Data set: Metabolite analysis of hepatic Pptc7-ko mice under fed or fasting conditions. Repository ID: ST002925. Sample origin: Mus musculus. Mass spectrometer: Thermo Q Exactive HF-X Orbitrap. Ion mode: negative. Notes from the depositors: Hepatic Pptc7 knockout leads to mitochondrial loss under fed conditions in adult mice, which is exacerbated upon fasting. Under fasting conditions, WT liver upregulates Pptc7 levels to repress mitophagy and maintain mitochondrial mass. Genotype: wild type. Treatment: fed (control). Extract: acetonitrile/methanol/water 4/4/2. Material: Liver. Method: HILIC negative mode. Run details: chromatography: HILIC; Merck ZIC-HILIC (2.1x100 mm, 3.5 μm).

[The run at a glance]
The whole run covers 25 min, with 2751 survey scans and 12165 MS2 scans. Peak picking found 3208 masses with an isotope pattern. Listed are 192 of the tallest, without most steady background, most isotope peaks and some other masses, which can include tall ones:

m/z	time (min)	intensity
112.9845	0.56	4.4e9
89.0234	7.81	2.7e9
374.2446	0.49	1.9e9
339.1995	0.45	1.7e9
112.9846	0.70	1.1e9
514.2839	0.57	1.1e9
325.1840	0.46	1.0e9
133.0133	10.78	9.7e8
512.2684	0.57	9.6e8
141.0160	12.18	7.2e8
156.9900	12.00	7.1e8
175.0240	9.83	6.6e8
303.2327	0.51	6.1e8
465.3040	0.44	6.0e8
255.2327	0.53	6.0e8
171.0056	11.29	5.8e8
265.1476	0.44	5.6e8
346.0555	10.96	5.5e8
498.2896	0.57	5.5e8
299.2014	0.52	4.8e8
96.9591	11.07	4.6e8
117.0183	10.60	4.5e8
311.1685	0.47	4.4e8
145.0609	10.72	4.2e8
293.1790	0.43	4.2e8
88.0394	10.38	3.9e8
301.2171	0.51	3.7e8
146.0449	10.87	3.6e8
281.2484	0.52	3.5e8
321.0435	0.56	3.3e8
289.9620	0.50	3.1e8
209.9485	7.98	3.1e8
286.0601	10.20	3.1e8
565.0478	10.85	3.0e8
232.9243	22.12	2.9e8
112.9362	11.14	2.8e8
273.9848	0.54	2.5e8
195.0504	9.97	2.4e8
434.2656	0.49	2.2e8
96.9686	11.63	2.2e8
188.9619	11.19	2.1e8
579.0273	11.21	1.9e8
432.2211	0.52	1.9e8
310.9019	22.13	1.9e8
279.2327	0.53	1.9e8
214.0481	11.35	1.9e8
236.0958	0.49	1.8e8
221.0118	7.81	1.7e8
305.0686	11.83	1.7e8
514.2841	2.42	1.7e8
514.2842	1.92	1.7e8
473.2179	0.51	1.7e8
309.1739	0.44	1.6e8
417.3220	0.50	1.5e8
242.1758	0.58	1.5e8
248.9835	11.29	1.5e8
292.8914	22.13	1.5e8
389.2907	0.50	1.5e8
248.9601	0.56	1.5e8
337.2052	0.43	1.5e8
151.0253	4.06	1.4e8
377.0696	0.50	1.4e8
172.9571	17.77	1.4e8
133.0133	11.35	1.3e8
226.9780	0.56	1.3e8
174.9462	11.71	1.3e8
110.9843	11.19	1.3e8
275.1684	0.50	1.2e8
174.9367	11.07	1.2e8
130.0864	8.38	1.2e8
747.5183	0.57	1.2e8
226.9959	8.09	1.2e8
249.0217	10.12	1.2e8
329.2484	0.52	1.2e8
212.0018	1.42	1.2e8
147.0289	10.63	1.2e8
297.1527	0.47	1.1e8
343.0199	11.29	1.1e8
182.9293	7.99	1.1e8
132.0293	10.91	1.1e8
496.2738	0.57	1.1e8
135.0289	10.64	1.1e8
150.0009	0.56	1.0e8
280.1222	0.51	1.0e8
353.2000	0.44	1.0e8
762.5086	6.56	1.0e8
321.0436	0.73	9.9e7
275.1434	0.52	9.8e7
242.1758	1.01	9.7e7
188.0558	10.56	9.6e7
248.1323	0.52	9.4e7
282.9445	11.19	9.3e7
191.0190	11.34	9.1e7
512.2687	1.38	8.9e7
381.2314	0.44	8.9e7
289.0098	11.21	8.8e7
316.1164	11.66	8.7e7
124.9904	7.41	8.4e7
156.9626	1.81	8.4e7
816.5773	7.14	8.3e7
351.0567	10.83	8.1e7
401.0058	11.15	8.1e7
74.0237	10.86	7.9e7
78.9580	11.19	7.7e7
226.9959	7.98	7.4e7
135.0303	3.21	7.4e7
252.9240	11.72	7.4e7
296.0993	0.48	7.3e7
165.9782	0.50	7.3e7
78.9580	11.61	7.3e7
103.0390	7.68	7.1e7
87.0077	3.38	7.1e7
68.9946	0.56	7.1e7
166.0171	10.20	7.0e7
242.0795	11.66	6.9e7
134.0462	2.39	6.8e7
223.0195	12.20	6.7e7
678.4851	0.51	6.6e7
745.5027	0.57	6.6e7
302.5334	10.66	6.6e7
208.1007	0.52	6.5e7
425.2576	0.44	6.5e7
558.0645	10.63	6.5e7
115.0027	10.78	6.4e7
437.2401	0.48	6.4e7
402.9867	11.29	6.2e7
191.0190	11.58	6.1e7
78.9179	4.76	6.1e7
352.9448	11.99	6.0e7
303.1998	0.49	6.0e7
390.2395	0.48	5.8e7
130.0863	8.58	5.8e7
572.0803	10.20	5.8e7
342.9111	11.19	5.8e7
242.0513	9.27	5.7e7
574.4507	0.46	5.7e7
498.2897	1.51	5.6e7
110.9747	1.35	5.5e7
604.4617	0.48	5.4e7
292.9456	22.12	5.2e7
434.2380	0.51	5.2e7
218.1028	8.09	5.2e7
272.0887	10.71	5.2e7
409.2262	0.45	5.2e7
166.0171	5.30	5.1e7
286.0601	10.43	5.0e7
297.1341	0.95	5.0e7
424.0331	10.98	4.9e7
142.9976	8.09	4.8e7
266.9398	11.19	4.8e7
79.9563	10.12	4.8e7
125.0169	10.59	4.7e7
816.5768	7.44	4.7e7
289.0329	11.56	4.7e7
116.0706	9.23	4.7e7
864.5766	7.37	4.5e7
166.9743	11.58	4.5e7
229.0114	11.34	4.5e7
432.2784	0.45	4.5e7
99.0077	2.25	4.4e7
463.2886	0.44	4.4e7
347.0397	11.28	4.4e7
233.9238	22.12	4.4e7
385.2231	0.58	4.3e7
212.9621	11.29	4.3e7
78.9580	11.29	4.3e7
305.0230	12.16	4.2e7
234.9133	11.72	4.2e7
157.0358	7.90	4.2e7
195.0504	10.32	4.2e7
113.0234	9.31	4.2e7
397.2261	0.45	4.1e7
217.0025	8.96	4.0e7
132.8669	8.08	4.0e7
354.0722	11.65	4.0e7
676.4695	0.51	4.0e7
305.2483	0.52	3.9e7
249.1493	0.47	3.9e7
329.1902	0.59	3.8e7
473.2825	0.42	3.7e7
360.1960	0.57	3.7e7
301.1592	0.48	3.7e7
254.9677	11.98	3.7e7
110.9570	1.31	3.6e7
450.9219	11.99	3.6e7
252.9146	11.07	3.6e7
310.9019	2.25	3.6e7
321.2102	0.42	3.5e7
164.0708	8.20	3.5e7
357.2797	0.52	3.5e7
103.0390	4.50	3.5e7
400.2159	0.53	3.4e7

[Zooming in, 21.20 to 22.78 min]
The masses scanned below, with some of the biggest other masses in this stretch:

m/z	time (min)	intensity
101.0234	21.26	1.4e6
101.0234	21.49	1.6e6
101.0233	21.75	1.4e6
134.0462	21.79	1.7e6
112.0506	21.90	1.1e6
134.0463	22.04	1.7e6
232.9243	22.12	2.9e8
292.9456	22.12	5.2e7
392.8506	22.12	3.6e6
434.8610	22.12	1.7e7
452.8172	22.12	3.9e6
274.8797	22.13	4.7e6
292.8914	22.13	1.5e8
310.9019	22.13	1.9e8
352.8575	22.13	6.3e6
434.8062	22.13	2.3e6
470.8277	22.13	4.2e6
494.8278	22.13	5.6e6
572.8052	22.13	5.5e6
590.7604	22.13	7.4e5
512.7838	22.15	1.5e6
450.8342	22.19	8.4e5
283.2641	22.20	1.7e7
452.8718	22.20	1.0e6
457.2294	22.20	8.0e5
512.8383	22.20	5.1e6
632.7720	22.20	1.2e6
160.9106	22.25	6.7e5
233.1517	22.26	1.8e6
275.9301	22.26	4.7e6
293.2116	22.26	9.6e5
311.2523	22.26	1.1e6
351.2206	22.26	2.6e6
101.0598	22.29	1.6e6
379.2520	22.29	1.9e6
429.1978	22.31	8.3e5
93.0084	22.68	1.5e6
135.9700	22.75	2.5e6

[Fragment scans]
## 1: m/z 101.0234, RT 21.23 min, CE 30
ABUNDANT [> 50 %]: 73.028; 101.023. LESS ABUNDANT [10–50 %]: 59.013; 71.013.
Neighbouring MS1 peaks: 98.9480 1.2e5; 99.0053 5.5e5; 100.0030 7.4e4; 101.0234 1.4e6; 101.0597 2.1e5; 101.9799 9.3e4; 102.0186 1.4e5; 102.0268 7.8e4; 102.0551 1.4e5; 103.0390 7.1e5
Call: The ion is C4H5O3-.
Fragment ions: 101.023 = C4H5O3- precursor; 73.028 = C3H5O2-; 71.013 = C3H3O2-; 59.013 = C2H3O2-

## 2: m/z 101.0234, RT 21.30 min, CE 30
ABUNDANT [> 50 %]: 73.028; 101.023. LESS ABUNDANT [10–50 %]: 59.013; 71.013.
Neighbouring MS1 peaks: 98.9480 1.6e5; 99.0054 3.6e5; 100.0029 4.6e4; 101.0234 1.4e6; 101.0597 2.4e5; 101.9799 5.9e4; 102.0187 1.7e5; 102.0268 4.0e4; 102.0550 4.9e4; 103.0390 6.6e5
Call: The ion is C4H5O3-.
Fragment ions: 101.023 = C4H5O3- precursor; 73.028 = C3H5O2-; 71.013 = C3H3O2-; 59.013 = C2H3O2-

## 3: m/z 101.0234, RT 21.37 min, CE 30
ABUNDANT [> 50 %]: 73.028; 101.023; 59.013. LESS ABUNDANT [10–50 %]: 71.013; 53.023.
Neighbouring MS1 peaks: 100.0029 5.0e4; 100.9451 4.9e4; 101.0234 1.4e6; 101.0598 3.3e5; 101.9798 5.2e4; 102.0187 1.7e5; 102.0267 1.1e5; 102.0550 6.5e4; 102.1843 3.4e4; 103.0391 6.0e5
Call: The ion is C4H5O3-.
Fragment ions: 101.023 = C4H5O3- precursor; 73.028 = C3H5O2-; 71.013 = C3H3O2-; 59.013 = C2H3O2-

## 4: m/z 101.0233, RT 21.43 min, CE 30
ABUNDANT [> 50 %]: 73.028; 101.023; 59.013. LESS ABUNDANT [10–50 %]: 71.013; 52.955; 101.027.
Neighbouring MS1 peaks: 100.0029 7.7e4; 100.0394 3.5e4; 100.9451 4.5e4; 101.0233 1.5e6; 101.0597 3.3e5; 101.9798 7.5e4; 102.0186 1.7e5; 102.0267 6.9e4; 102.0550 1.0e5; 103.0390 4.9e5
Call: The ion is C4H5O3-.
Fragment ions: 101.023 = C4H5O3- precursor; 73.028 = C3H5O2-; 71.013 = C3H3O2-; 59.013 = C2H3O2-

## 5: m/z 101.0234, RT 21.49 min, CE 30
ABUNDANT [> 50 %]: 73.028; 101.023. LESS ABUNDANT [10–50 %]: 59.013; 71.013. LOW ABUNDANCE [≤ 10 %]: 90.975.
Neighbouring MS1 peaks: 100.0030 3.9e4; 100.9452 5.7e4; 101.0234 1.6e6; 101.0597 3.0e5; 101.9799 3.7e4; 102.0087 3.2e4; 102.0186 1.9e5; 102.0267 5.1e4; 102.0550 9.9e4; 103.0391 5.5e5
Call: The ion is C4H5O3-.
Fragment ions: 101.023 = C4H5O3- precursor; 73.028 = C3H5O2-; 71.013 = C3H3O2-; 59.013 = C2H3O2-

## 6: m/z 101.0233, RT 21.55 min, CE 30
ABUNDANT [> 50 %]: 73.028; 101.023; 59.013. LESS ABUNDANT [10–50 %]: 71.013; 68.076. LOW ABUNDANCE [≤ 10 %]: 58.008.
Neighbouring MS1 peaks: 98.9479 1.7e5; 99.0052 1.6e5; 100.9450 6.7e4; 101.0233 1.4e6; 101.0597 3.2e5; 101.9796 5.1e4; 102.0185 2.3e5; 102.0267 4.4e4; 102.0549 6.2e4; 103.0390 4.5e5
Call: The ion is C4H5O3-.
Fragment ions: 101.023 = C4H5O3- precursor; 73.028 = C3H5O2-; 71.013 = C3H3O2-; 59.013 = C2H3O2-

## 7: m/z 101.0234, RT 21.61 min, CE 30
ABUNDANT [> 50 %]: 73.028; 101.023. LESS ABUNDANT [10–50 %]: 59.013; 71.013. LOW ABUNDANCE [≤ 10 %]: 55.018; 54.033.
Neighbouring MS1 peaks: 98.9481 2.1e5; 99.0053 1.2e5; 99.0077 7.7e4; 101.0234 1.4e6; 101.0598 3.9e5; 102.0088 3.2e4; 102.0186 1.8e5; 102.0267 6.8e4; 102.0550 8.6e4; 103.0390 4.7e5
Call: The ion is C4H5O3-.
Fragment ions: 101.023 = C4H5O3- precursor; 73.028 = C3H5O2-; 71.013 = C3H3O2-; 59.013 = C2H3O2-; 55.018 = C3H3O-

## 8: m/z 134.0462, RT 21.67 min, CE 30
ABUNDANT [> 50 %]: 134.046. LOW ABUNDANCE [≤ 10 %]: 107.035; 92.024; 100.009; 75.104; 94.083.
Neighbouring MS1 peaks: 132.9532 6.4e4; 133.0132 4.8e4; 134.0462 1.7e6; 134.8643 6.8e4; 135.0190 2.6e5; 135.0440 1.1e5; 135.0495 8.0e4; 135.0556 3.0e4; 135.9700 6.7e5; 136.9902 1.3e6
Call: The ion is C5H4N5-.
Fragment ions: 134.046 = C5H4N5- precursor; 107.035 = C4H3N4-; 92.024 = C4H2N3-

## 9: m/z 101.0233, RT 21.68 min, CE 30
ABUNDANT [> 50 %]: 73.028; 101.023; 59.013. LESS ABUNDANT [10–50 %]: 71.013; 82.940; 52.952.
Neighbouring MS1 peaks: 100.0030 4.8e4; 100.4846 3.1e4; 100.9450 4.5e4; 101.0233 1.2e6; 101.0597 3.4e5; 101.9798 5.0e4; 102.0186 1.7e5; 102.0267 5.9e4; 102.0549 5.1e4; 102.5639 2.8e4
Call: The ion is C4H5O3-.
Fragment ions: 101.023 = C4H5O3- precursor; 73.028 = C3H5O2-; 71.013 = C3H3O2-; 59.013 = C2H3O2-

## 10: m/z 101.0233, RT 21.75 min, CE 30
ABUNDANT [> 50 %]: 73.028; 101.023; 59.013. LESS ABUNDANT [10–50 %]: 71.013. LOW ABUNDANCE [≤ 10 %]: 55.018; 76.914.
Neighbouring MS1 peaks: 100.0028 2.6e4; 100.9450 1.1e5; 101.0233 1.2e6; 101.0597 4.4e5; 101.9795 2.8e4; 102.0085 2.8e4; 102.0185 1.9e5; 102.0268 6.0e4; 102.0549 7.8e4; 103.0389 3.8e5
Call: The ion is C4H5O3-.
Fragment ions: 101.023 = C4H5O3- precursor; 73.028 = C3H5O2-; 71.013 = C3H3O2-; 59.013 = C2H3O2-; 55.018 = C3H3O-

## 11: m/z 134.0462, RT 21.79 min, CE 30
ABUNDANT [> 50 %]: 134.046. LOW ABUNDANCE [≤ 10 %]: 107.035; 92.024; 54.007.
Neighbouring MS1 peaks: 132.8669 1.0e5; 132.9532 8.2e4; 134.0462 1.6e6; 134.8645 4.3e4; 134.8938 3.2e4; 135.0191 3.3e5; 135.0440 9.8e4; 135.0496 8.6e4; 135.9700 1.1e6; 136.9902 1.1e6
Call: The ion is C5H4N5-.
Fragment ions: 134.046 = C5H4N5- precursor; 107.035 = C4H3N4-; 92.024 = C4H2N3-

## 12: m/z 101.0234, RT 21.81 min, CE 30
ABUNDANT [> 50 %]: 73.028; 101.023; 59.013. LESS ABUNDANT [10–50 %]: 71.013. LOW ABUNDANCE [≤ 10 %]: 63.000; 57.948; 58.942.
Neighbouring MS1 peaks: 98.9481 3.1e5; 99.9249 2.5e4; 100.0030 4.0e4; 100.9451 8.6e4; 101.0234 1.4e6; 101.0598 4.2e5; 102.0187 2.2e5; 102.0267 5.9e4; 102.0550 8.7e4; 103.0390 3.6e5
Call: The ion is C4H5O3-.
Fragment ions: 101.023 = C4H5O3- precursor; 73.028 = C3H5O2-; 71.013 = C3H3O2-; 59.013 = C2H3O2-

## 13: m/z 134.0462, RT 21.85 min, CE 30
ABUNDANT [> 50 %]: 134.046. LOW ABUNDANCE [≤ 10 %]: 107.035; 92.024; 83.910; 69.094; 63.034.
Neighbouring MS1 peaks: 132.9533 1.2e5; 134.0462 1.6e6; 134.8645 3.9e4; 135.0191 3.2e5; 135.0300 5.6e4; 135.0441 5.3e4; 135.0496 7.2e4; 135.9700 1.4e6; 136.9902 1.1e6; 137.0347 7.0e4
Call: The ion is C5H4N5-.
Fragment ions: 134.046 = C5H4N5- precursor; 107.035 = C4H3N4-; 92.024 = C4H2N3-

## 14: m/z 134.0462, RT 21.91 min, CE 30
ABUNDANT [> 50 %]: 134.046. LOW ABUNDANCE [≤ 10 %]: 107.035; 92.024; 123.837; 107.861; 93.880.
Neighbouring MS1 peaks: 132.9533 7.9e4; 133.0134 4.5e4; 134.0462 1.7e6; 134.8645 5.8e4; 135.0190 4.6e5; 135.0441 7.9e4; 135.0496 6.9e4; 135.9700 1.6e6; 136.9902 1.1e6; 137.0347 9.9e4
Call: The ion is C5H4N5-.
Fragment ions: 134.046 = C5H4N5- precursor; 107.035 = C4H3N4-; 92.024 = C4H2N3-

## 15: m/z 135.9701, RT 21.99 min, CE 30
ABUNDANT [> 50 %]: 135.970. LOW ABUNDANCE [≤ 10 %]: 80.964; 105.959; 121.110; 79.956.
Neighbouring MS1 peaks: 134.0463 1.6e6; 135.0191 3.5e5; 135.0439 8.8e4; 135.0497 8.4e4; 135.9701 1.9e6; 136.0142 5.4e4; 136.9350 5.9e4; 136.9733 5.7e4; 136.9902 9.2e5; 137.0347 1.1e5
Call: C2H2NO4S-; most likely C2H3NO4S as [M-H]-. No structure assigned.
Fragment ions: 135.970 = C2H2NO4S- precursor; 105.959 = CNO3S-; 80.964 = HO3S-
Chance of each structure for C2H3NO4S [M-H]-: 0.19 isocyanatomethanesulfonic acid, O=C=NCS(=O)(=O)O; 0.05 O=C1COS(=O)(=O)N1 (in silico); 0.76 none of these

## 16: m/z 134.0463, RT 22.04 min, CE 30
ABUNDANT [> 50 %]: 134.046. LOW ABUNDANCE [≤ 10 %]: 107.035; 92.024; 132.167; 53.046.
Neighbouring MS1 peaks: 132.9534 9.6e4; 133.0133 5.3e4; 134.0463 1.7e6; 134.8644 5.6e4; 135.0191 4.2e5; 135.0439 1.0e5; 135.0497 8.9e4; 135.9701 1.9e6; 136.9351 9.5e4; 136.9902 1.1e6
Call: The ion is C5H4N5-.
Fragment ions: 134.046 = C5H4N5- precursor; 107.035 = C4H3N4-; 92.024 = C4H2N3-

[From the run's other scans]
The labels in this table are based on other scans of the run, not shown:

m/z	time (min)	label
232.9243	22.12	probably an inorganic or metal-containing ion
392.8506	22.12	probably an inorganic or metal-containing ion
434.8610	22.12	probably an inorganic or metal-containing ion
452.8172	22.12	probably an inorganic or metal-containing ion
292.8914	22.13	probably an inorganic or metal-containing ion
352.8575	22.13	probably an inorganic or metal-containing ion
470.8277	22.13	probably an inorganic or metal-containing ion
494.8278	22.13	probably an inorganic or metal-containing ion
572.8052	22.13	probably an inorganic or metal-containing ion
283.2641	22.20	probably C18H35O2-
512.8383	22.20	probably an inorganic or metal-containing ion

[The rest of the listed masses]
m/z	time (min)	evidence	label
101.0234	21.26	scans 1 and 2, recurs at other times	C4H5O3- (perhaps background, or a peak's tail)
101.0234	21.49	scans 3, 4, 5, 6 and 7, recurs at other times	C4H5O3- (perhaps background, or a peak's tail)
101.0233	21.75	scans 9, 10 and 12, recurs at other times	C4H5O3- (perhaps background, or a peak's tail)
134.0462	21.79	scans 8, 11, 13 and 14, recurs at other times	C5H4N5- (perhaps background, or a peak's tail)
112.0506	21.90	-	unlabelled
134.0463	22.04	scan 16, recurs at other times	C5H4N5- (perhaps background, or a peak's tail)
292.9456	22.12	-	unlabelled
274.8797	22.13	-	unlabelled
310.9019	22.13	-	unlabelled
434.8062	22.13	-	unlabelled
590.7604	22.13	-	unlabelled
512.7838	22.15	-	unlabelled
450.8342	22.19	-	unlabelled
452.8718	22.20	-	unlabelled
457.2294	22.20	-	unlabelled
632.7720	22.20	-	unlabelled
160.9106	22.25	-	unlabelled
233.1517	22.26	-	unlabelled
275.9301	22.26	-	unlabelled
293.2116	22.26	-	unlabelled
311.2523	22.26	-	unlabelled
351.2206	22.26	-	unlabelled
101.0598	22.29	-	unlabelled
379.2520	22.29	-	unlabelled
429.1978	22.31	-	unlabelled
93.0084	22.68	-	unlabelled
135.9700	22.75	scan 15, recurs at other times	probably C2H3NO4S [M-H]- (perhaps background, or a peak's tail)